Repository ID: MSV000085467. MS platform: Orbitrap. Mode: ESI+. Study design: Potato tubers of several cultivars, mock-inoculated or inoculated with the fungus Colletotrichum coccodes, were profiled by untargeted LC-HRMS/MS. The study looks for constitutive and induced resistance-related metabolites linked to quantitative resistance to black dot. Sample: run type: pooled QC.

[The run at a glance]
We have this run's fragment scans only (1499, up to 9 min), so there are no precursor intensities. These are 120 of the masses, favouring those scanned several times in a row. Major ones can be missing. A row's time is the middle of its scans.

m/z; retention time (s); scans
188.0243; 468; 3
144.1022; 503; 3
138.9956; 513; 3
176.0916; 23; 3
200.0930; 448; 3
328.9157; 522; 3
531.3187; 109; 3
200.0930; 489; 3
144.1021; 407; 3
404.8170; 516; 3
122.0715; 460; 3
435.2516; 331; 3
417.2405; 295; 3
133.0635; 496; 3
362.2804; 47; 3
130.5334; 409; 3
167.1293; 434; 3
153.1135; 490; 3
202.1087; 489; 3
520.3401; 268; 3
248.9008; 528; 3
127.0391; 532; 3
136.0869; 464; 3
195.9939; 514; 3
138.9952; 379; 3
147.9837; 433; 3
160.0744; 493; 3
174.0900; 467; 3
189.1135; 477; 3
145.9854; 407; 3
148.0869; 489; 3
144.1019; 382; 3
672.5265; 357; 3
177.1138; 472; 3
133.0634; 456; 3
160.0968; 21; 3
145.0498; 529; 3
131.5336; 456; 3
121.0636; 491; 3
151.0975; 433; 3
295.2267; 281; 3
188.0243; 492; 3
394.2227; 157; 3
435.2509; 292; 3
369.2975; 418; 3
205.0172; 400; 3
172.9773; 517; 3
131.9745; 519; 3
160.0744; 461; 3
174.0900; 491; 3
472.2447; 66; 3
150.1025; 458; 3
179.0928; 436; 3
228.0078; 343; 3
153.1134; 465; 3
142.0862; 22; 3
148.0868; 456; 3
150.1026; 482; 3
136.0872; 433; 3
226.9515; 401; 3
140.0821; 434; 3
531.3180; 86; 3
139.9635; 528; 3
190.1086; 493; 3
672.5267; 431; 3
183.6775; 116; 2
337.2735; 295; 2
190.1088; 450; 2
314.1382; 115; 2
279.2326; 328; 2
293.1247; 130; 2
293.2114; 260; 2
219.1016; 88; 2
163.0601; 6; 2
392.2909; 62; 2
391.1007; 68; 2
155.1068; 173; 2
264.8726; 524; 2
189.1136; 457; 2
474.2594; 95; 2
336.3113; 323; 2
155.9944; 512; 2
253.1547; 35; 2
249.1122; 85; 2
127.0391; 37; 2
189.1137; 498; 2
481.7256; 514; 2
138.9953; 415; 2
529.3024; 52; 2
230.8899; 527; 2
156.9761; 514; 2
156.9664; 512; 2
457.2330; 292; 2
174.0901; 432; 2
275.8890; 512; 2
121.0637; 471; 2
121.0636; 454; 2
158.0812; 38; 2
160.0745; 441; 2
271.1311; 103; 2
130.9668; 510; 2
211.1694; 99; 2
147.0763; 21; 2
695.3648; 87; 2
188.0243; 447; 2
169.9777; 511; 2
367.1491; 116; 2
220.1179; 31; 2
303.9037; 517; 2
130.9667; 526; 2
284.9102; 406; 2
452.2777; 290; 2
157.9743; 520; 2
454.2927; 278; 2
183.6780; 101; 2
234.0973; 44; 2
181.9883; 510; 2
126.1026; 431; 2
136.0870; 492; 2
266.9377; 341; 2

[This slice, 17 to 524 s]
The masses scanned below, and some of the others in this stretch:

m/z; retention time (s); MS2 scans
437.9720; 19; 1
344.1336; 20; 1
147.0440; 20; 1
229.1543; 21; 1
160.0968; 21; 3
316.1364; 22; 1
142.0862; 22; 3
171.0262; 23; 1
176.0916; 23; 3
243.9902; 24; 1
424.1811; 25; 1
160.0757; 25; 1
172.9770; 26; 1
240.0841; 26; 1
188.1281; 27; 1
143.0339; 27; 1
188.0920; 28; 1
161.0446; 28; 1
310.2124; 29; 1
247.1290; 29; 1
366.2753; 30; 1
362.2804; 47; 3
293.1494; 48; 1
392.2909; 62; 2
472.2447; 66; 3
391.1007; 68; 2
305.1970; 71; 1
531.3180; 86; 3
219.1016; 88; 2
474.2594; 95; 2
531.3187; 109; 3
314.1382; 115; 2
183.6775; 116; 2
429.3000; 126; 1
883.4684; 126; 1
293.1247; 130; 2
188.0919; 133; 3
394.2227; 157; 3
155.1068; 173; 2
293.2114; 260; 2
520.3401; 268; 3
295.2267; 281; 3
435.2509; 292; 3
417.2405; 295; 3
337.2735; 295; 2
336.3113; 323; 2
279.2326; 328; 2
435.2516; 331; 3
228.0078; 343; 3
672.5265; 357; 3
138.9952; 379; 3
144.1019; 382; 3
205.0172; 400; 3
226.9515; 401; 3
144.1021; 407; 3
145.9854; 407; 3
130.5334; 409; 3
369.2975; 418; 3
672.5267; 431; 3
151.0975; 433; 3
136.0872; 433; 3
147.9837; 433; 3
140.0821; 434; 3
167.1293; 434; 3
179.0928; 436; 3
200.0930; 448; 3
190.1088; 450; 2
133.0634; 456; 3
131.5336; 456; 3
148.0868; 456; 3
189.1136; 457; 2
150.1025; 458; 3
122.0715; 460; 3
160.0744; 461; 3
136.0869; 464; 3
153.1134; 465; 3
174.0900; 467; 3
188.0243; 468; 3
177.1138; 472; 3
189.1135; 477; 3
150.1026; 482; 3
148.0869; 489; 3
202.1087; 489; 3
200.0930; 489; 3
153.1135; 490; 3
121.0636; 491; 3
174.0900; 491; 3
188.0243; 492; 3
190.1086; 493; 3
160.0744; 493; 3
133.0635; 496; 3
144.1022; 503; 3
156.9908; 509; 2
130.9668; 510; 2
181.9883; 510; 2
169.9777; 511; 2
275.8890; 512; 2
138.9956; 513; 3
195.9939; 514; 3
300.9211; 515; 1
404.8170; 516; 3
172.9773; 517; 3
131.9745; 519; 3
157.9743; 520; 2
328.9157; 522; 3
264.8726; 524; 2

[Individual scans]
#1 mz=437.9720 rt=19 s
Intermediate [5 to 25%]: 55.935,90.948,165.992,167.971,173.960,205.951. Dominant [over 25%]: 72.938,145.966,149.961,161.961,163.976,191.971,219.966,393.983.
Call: Reads as inorganic or metal-containing ion. Estimated probability 0.80.

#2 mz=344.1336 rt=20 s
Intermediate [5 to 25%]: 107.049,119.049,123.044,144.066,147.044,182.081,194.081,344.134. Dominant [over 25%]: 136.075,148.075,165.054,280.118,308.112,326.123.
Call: C15H22NO8+; most likely C15H21NO8 as [M+H]+. No structure assigned. Estimated probability 0.99.
Possible structures for C15H21NO8 [M+H]+ (probability): N-(1-deoxy-fructopyranos-1-yl)-tyrosine betaine, O=C(O)C(Cc1ccc(O)cc1)NCC1(O)OCC(O)C(O)C1O (0.18) | N-Fructosyl tyrosine, O=C(O)C(Cc1ccc(O)cc1)NCC1(O)OC(CO)C(O)C1O (0.17) | O=C(O)C(Cc1ccc(O)cc1)NCC(=O)C(O)C(O)C(O)CO (0.03) | none of these (0.62)
Peak assignments: 107.049 C7H7O+ | 119.049 C8H7O+ | 123.044 C7H7O2+ | 136.075 C8H10NO+ | 144.066 C6H10NO3+ | 147.044 C9H7O2+ | 148.075 C9H10NO+ | 165.054 C9H9O3+ | 182.081 C9H12NO3+ | 194.081 C10H12NO3+ | 280.118 C14H18NO5+ | 308.112 C15H18NO6+ | 326.123 C15H20NO7+ | 344.134 C15H22NO8+ precursor

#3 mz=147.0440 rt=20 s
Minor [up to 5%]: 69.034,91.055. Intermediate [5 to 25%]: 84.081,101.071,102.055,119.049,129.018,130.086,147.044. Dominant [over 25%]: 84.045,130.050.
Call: Mass differences fit CO to 119.049. Small ions: 84.081 C5H10N+, 84.045 C4H6NO+. Possible markers: 84.081 (lysine or pipecolate immonium), 84.045 (glutamate or glutamine fragment). Formula: undetermined. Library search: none.

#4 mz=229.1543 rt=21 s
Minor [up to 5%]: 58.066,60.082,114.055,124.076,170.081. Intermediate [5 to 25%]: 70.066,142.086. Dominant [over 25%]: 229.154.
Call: [M]+ of C11H21N2O3, probably Tmap, CC(C(=O)N1CCCC1C(=O)[O-])[N+](C)(C)C. Estimated probability 0.70.
Possible structures for C11H20N2O3 [M]+ (probability): Tmap, CC(C(=O)N1CCCC1C(=O)[O-])[N+](C)(C)C (0.70) | none of these (0.30)
Peak assignments: 58.066 C3H8N+ | 60.082 C3H10N+ protonated trimethylamine | 70.066 C4H8N+ pyrrolinium (proline/pyrrolidine immonium) | 114.055 C5H8NO2+ | 124.076 C7H10NO+ | 142.086 C7H12NO2+ | 170.081 C8H12NO3+ | 229.154 C11H21N2O3+ precursor

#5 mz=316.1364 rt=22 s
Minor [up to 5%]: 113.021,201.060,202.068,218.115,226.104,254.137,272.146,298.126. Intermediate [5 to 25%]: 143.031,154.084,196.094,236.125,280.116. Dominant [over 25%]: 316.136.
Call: C12H23NNaO7+; most likely C12H23NO7 as [M+Na]+. No structure assigned. Estimated probability 1.00.
Possible structures for C12H23NO7 [M+Na]+ (probability): CC(C)CC(NC(C=O)C(O)C(O)C(O)CO)C(=O)O (0.09) | CCC(C)C(NC(C=O)C(O)C(O)C(O)CO)C(=O)O (in silico) (0.08) | none of these (0.83)
Peak assignments: 113.021 C3H6NaO3+ | 143.031 C4H8NaO4+ | 154.084 C6H13NNaO2+ | 196.094 C8H15NNaO3+ | 202.068 C6H13NNaO5+ | 226.104 C9H17NNaO4+ | 236.125 C11H19NNaO3+ | 254.137 C11H21NNaO4+ | 298.126 C12H21NNaO6+ | 316.136 C12H23NNaO7+ precursor

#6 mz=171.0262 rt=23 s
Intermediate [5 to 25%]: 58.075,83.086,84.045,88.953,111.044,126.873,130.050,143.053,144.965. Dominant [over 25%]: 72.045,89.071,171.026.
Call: Formula: undetermined. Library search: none.

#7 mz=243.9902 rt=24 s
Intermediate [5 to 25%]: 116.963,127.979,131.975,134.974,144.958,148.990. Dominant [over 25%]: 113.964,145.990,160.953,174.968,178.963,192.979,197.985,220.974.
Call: Reads as inorganic or metal-containing ion. Estimated probability 0.80.

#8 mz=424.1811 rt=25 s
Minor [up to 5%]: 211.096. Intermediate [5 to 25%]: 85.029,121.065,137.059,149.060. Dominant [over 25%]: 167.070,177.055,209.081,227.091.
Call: C17H30NO11+; most likely C17H26O11 as [M+NH4]+. No structure assigned. Estimated probability 1.00.
Possible structures for C17H26O11 [M+NH4]+ (probability): COc1cc(C(O)C(O)CO)cc(OC)c1OC1OC(CO)C(O)C(O)C1O (0.15) | COc1cc(C(O)C(CO)OC2OC(CO)C(O)C(O)C2O)cc(OC)c1O (0.13) | COc1cc(C(OC2OC(CO)C(O)C(O)C2O)C(O)CO)cc(OC)c1O (0.12) | COc1cc(C(O)C(O)COC2OC(CO)C(O)C(O)C2O)cc(OC)c1O (0.03) | none of these (0.57)
Peak assignments: 85.029 C4H5O2+ | 121.065 C8H9O+ | 137.059 C8H9O2+ | 149.060 C9H9O2+ | 167.070 C9H11O3+ | 177.055 C10H9O3+ | 209.081 C11H13O4+ | 227.091 C11H15O5+

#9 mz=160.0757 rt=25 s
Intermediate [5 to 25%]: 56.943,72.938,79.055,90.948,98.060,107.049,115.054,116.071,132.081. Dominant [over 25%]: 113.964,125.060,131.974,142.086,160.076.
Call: The ion is C10H10NO+. This scan alone may not settle the call. Much of the strong signal is not assigned to this ion.

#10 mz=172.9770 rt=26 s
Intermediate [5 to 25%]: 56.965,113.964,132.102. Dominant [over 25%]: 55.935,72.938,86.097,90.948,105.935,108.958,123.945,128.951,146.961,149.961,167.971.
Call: Reads as inorganic or metal-containing ion. Estimated probability 0.80.

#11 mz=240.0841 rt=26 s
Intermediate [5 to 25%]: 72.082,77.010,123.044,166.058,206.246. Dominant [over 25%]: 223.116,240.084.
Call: Small ions: 72.082 C4H10N+. Formula: undetermined. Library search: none.

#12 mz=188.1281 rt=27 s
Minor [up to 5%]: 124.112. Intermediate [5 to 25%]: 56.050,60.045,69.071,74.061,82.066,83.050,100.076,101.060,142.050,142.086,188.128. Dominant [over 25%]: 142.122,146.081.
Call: [M+H]+ of C9H17NO3; best candidate, uncertain: CC(O)C(NC1CCCC1)C(=O)O. Estimated probability 0.64.
Possible structures for C9H17NO3 [M+H]+ (probability): CC(O)C(NC1CCCC1)C(=O)O (0.64) | 3-methyl-2-(2-oxopropylamino)pentanoic acid, CCC(C)C(NCC(C)=O)C(=O)O (0.08) | 4-methyl-2-(2-oxopropylamino)pentanoic acid, CC(=O)CNC(CC(C)C)C(=O)O (0.03) | none of these (0.25)
Peak assignments: 56.050 C3H6N+ | 60.045 C2H6NO+ | 69.071 C5H9+ | 74.061 C3H8NO+ | 82.066 C5H8N+ | 83.050 C5H7O+ | 100.076 C5H10NO+ | 101.060 C5H9O2+ | 124.112 C8H14N+ | 142.086 C7H12NO2+ | 142.122 C8H16NO+ | 146.081 C6H12NO3+ | 188.128 C9H18NO3+ precursor

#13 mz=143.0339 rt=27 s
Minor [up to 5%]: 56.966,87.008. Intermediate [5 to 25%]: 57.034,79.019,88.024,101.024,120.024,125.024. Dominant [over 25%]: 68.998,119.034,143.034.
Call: The ion is C6H7O4+.

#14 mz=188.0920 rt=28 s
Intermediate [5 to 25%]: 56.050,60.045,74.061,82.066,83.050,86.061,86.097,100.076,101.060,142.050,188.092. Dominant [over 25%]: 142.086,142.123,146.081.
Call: The ion is C8H14NO4+. Estimated probability 1.00.
Peak assignments: 56.050 C3H6N+ | 60.045 C2H6NO+ | 74.061 C3H8NO+ | 82.066 C5H8N+ | 83.050 C5H7O+ | 86.061 C4H8NO+ | 86.097 C5H12N+ | 100.076 C5H10NO+ | 101.060 C5H9O2+ | 142.050 C6H8NO3+ | 142.086 C7H12NO2+ | 146.081 C6H12NO3+ | 188.092 C8H14NO4+ precursor

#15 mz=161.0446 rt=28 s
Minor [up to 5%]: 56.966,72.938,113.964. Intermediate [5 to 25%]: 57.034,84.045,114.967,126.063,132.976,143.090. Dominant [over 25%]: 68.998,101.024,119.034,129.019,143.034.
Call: C6H9O5+; most likely C6H8O5 as [M+H]+. No structure assigned. Estimated probability 0.88.
Possible structures for C6H8O5 [M+H]+ (probability): 5-methoxy-3,5-dioxopentanoic acid, COC(=O)CC(=O)CC(=O)O (0.04) | Dimethyl 2-oxosuccinate, COC(=O)CC(=O)C(=O)OC (0.04) | 3-O-acetyl 1-O-methyl propanedioate, COC(=O)CC(=O)OC(C)=O (0.04) | none of these (0.88)
Peak assignments: 57.034 C3H5O+ | 68.998 C3HO2+ | 101.024 C4H5O3+ | 119.034 C4H7O4+ | 129.019 C5H5O4+ | 143.034 C6H7O4+

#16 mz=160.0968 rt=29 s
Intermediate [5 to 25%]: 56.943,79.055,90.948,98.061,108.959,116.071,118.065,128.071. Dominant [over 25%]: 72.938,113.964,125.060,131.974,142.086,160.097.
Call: Ion formula probably C7H14NO3+. Much of the strong signal is not assigned to this ion.

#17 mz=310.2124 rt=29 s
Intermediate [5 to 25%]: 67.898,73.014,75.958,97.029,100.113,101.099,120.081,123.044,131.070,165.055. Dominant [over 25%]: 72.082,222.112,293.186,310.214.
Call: [M+H]+ of C16H27N3O3; best candidate, uncertain: NCCCCNCCCNC(=O)CCc1ccc(O)c(O)c1. Estimated probability 0.53.
Possible structures for C16H27N3O3 [M+H]+ (probability): NCCCCNCCCNC(=O)CCc1ccc(O)c(O)c1 (0.53) | NCCCNCCCCNC(=O)CCc1ccc(O)c(O)c1 (0.27) | none of these (0.20)
Peak assignments: 72.082 C4H10N+ | 97.029 C5H5O2+ | 100.113 C6H14N+ | 120.081 C8H10N+ | 123.044 C7H7O2+ | 131.070 C6H11O3+ | 165.055 C9H9O3+ | 222.112 C12H16NO3+ | 293.186 C16H25N2O3+ | 310.214 C16H28N3O3+ precursor

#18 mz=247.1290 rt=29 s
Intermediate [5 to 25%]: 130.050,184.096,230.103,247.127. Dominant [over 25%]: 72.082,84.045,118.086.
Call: [M+H]+ of C10H18N2O5, probably gamma-glutamylvaline, CC(C)C(NC(=O)CCC(N)C(=O)O)C(=O)O. Estimated probability 0.71.
Possible structures for C10H18N2O5 [M+H]+ (probability): gamma-glutamylvaline, CC(C)C(NC(=O)CCC(N)C(=O)O)C(=O)O (0.71) | 2-amino-5-[[(1S)-1-carboxybutyl]amino]-5-oxopentanoic acid, CCCC(NC(=O)CCC(N)C(=O)O)C(=O)O (0.04) | none of these (0.25)
Peak assignments: 72.082 C4H10N+ valine immonium | 84.045 C4H6NO+ | 118.086 C5H12NO2+ (piece *NC(C(=O)O)C(C)C) | 130.050 C5H8NO3+ (piece *C(=O)CCC(N)C(=O)O) | 184.096 C9H14NO3+ | 230.103 C10H16NO5+ | 247.127 C10H19N2O5+ precursor

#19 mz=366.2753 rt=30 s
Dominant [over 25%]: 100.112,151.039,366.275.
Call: C20H36N3O3+; most likely C20H35N3O3 as [M+H]+. No structure assigned. Estimated probability 0.76.
Possible structures for C20H35N3O3 [M+H]+ (probability): COc1cc(C(=O)N(CCCCN(C)C)CCCCN(C)C)ccc1O (in silico) (0.20) | none of these (0.80)
Peak assignments: 100.112 C6H14N+ | 151.039 C8H7O3+ | 366.275 C20H36N3O3+ precursor

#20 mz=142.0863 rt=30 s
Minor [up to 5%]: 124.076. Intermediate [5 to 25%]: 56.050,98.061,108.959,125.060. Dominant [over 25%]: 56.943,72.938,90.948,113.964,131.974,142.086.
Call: The ion is C7H12NO2+. Much of the strong signal is not assigned to this ion.

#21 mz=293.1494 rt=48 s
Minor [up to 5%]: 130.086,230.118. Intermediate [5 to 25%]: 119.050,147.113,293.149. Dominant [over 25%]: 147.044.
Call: C15H21N2O4+; most likely C15H20N2O4 as [M+H]+. No structure assigned. Estimated probability 1.00. Class: Cinnamic acids and derivatives.
Possible structures for C15H20N2O4 [M+H]+ (probability): NC(CCCCNC(=O)C=Cc1ccc(O)cc1)C(=O)O (in silico) (0.25) | none of these (0.75)
Peak assignments: 119.050 C8H7O+ | 130.086 C6H12NO2+ | 147.044 C9H7O2+ | 147.113 C6H15N2O2+ | 230.118 C14H16NO2+ | 293.149 C15H21N2O4+ precursor

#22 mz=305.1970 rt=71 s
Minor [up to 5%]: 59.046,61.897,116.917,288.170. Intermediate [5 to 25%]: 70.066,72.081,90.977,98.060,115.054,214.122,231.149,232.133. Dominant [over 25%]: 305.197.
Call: Ion formula probably C16H25N4O2+. Estimated probability 0.62.
Peak assignments: 70.066 C4H8N+ | 72.081 C4H10N+ | 98.060 C5H8NO+ | 115.054 C9H7+ | 214.122 C14H16NO+ | 231.149 C14H19N2O+ | 232.133 C14H18NO2+ | 288.170 C16H22N3O2+ | 305.197 C16H25N4O2+ precursor

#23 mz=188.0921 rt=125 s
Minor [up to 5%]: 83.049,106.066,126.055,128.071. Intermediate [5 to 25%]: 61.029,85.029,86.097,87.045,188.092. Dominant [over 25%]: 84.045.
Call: The ion is C8H14NO4+. Estimated probability 1.00.
Peak assignments: 61.029 C2H5O2+ | 83.049 C5H7O+ | 84.045 C4H6NO+ | 85.029 C4H5O2+ | 86.097 C5H12N+ | 87.045 C4H7O2+ | 106.066 C7H8N+ | 126.055 C6H8NO2+ | 128.071 C6H10NO2+ | 188.092 C8H14NO4+ precursor

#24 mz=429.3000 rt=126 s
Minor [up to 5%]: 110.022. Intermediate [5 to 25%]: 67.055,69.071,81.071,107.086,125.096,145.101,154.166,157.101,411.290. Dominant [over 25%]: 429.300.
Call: The ion is C27H41O4+. Estimated probability 0.98.
Possible structures (probability): 17(20)-Dehydrocryptogenin, CC(C(=O)CCC(C)CO)=C1C(=O)CC2C3CC=C4CC(O)CCC4(C)C3CCC12C as [M+H]+ (0.24) | CC1CCC2(OC1)OC1CC3C4CCC5CC(=O)C6OC6C5(C)C4CCC3(C)C1C2C as [M+H]+ (0.06) | CC1CCC2(OC1)OC1CC3C4C=CC5=CC(O)CC(O)C5(C)C4CCC3(C)C1C2C as [M+H]+ (0.06) | CC(C)(O)CCC(O)C(C)(O)C1CCC2C3=CC(=O)C4CC(O)C(O)CC4(C)C3CCC21C as [M+H-2H2O]+ (0.03) | none of these (0.61)
Peak assignments: 67.055 C5H7+ | 69.071 C5H9+ | 81.071 C6H9+ | 107.086 C8H11+ | 125.096 C8H13O+ | 145.101 C11H13+ | 157.101 C12H13+ | 411.290 C27H39O3+ | 429.300 C27H41O4+ precursor

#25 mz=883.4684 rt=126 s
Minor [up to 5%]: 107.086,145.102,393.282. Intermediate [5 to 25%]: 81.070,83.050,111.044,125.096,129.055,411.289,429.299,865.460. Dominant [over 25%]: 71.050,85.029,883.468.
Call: Level 4: C45H71O17+.
Peak assignments: 71.050 C4H7O+ | 81.070 C6H9+ | 83.050 C5H7O+ | 85.029 C4H5O2+ | 107.086 C8H11+ | 111.044 C6H7O2+ | 125.096 C8H13O+ | 129.055 C6H9O3+ | 145.102 C11H13+ | 411.289 C27H39O3+ | 429.299 C27H41O4+ | 865.460 C45H69O16+ | 883.468 C45H71O17+ precursor

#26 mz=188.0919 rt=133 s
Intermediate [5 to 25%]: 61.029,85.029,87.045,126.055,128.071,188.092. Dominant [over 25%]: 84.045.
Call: The ion is C8H14NO4+. Estimated probability 1.00.
Peak assignments: 61.029 C2H5O2+ | 84.045 C4H6NO+ | 85.029 C4H5O2+ | 87.045 C4H7O2+ | 126.055 C6H8NO2+ | 128.071 C6H10NO2+ | 188.092 C8H14NO4+ precursor

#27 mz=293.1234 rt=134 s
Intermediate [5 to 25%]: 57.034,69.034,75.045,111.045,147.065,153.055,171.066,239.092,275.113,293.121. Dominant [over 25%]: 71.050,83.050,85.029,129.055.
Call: The ion is C12H21O8+. Estimated probability 1.00.
Peak assignments: 57.034 C3H5O+ | 69.034 C4H5O+ | 71.050 C4H7O+ | 75.045 C3H7O2+ | 83.050 C5H7O+ | 85.029 C4H5O2+ | 111.045 C6H7O2+ | 129.055 C6H9O3+ | 147.065 C6H11O4+ | 153.055 C8H9O3+ | 171.066 C8H11O4+ | 239.092 C12H15O5+ | 275.113 C12H19O7+ | 293.121 C12H21O8+ precursor

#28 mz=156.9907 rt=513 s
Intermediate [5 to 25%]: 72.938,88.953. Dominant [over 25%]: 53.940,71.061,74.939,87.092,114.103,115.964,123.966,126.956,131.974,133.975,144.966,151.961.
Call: Reads as inorganic or metal-containing ion. Estimated probability 0.80.

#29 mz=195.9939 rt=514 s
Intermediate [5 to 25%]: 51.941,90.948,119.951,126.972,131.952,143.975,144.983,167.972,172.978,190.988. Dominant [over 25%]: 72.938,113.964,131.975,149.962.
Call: Reads as inorganic or metal-containing ion. Estimated probability 0.80.

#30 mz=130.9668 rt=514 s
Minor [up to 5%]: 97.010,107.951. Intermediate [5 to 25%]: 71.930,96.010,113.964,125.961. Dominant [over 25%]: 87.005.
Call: Reads as iron adduct ion (FeC2H5NO2+). This scan alone may not settle the call. Estimated probability 0.95.

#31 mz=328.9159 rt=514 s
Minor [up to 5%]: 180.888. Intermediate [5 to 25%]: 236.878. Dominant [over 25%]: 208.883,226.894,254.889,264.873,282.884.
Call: Reads as inorganic or metal-containing ion. Estimated probability 0.80.

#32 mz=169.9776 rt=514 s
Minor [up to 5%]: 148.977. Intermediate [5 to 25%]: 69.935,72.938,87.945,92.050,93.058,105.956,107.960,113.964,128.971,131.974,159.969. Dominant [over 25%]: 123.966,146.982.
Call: Reads as inorganic or metal-containing ion. Estimated probability 0.80.

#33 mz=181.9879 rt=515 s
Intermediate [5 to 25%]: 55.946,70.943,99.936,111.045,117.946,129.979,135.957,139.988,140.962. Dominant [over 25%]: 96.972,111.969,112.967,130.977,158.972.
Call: Reads as inorganic or metal-containing ion. Estimated probability 0.80.

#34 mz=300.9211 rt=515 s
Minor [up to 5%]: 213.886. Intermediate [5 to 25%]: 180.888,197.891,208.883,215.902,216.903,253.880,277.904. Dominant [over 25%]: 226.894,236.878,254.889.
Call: Reads as inorganic or metal-containing ion. Estimated probability 0.80.

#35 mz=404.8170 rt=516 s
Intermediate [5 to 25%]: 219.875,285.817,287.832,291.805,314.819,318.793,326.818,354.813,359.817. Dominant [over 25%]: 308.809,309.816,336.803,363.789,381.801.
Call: Reads as inorganic or metal-containing ion. Estimated probability 0.80.

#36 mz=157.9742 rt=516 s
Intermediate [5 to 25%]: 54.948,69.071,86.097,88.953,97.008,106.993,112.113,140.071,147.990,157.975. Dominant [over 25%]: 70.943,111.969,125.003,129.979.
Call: Mass differences fit CO to 129.979, CH2O2 to 111.969. Formula: undetermined. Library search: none.

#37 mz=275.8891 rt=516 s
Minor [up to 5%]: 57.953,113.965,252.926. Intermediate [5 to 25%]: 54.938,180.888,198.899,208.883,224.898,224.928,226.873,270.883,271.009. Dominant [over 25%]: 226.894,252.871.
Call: Reads as inorganic or metal-containing ion. Estimated probability 0.80.

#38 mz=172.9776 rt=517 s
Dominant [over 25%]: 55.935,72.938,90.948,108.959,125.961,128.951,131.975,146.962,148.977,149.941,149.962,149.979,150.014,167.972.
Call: Reads as inorganic or metal-containing ion. Estimated probability 0.80.

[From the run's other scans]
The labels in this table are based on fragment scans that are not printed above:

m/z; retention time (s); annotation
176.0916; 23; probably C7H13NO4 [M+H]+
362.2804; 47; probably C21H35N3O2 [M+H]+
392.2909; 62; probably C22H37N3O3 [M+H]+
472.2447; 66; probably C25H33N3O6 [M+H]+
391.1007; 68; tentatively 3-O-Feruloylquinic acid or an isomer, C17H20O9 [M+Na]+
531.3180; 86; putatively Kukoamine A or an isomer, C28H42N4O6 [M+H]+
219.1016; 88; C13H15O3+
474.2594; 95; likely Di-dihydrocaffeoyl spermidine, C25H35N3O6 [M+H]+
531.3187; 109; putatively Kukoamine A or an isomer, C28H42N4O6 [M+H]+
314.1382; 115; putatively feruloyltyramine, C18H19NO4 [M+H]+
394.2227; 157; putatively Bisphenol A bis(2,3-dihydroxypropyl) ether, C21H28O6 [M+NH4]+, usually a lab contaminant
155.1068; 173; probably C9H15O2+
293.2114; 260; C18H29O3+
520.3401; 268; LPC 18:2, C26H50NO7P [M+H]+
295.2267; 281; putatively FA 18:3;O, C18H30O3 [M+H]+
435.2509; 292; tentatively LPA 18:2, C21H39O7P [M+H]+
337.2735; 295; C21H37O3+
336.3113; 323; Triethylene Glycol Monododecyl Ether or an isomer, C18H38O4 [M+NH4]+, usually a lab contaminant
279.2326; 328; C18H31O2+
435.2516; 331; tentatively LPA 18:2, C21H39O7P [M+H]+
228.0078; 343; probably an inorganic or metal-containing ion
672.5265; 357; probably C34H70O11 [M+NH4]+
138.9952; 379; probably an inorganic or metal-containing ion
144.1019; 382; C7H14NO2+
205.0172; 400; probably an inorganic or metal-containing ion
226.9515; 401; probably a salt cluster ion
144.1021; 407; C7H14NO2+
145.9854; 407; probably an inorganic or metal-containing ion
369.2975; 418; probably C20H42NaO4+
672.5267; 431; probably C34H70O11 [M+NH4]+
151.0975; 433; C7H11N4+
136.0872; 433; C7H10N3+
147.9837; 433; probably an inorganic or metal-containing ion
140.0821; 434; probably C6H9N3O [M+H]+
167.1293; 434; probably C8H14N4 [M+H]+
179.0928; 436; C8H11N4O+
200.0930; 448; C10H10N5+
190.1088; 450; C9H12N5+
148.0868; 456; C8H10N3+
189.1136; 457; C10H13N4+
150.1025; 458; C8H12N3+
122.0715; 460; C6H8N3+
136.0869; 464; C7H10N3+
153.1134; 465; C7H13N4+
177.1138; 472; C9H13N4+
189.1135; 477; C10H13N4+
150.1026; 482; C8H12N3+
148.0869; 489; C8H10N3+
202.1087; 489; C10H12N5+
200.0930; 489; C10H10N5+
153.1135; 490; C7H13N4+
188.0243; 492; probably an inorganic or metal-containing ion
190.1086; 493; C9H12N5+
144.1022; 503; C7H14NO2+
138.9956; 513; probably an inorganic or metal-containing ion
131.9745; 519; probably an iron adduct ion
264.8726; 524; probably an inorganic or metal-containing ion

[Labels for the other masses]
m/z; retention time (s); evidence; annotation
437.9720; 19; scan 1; probably an inorganic or metal-containing ion
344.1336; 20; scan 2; probably C15H21NO8 [M+H]+
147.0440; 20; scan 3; unlabelled
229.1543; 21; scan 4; likely Tmap, C11H21N2O3 [M]+
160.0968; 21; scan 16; tentatively C7H14NO3+ (the spectrum may be mixed)
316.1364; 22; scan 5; probably C12H23NO7 [M+Na]+
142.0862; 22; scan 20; probably C7H12NO2+ (the spectrum may be mixed)
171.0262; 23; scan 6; unlabelled
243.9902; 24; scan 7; probably an inorganic or metal-containing ion
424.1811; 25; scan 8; probably C17H26O11 [M+NH4]+
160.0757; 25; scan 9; probably C10H10NO+ (the spectrum may be mixed)
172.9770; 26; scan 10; probably an inorganic or metal-containing ion
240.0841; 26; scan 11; unlabelled
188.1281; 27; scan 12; tentatively CC(O)C(NC1CCCC1)C(=O)O, C9H17NO3 [M+H]+
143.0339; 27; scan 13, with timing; probably [M+H-H2O]+ of the molecule that gives 161.0446 (C6H8O5)
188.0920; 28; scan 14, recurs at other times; C8H14NO4+ (perhaps background, or a peak's tail)
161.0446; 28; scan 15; probably C6H8O5 [M+H]+
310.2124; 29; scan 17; tentatively NCCCCNCCCNC(=O)CCc1ccc(O)c(O)c1, C16H27N3O3 [M+H]+
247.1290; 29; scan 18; likely gamma-glutamylvaline, C10H18N2O5 [M+H]+
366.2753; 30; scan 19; probably C20H35N3O3 [M+H]+
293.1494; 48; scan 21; probably C15H20N2O4 [M+H]+
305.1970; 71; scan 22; tentatively C16H25N4O2+
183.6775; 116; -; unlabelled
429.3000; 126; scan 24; C27H41O4+
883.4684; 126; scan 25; C45H71O17+
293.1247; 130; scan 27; C12H21O8+
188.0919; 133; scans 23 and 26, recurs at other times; C8H14NO4+ (perhaps background, or a peak's tail)
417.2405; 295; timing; probably [M+H-H2O]+ of the molecule that gives 435.2509 (tentatively LPA 18:2)
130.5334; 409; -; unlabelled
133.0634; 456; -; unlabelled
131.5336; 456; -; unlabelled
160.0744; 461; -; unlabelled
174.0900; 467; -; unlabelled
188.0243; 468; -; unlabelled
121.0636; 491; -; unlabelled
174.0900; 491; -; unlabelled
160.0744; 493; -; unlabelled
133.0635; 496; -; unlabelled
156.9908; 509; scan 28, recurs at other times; probably an inorganic or metal-containing ion (perhaps background, or a peak's tail)
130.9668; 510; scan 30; probably an iron adduct ion
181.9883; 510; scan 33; probably an inorganic or metal-containing ion
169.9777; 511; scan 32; probably an inorganic or metal-containing ion
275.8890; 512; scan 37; probably an inorganic or metal-containing ion
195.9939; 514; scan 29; probably an inorganic or metal-containing ion
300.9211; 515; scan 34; probably an inorganic or metal-containing ion
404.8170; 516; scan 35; probably an inorganic or metal-containing ion
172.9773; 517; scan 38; probably an inorganic or metal-containing ion
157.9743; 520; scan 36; unlabelled
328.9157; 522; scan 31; probably an inorganic or metal-containing ion

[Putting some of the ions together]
- At 28 s, 2 masses probably come from one molecule, C6H8O5: 161.0446 [M+H]+ and 143.0339 [M+H-H2O]+.
- At 292 s, 2 masses probably come from one molecule, tentatively LPA 18:2 (C21H39O7P): 435.2509 [M+H]+ and 417.2405 [M+H-H2O]+.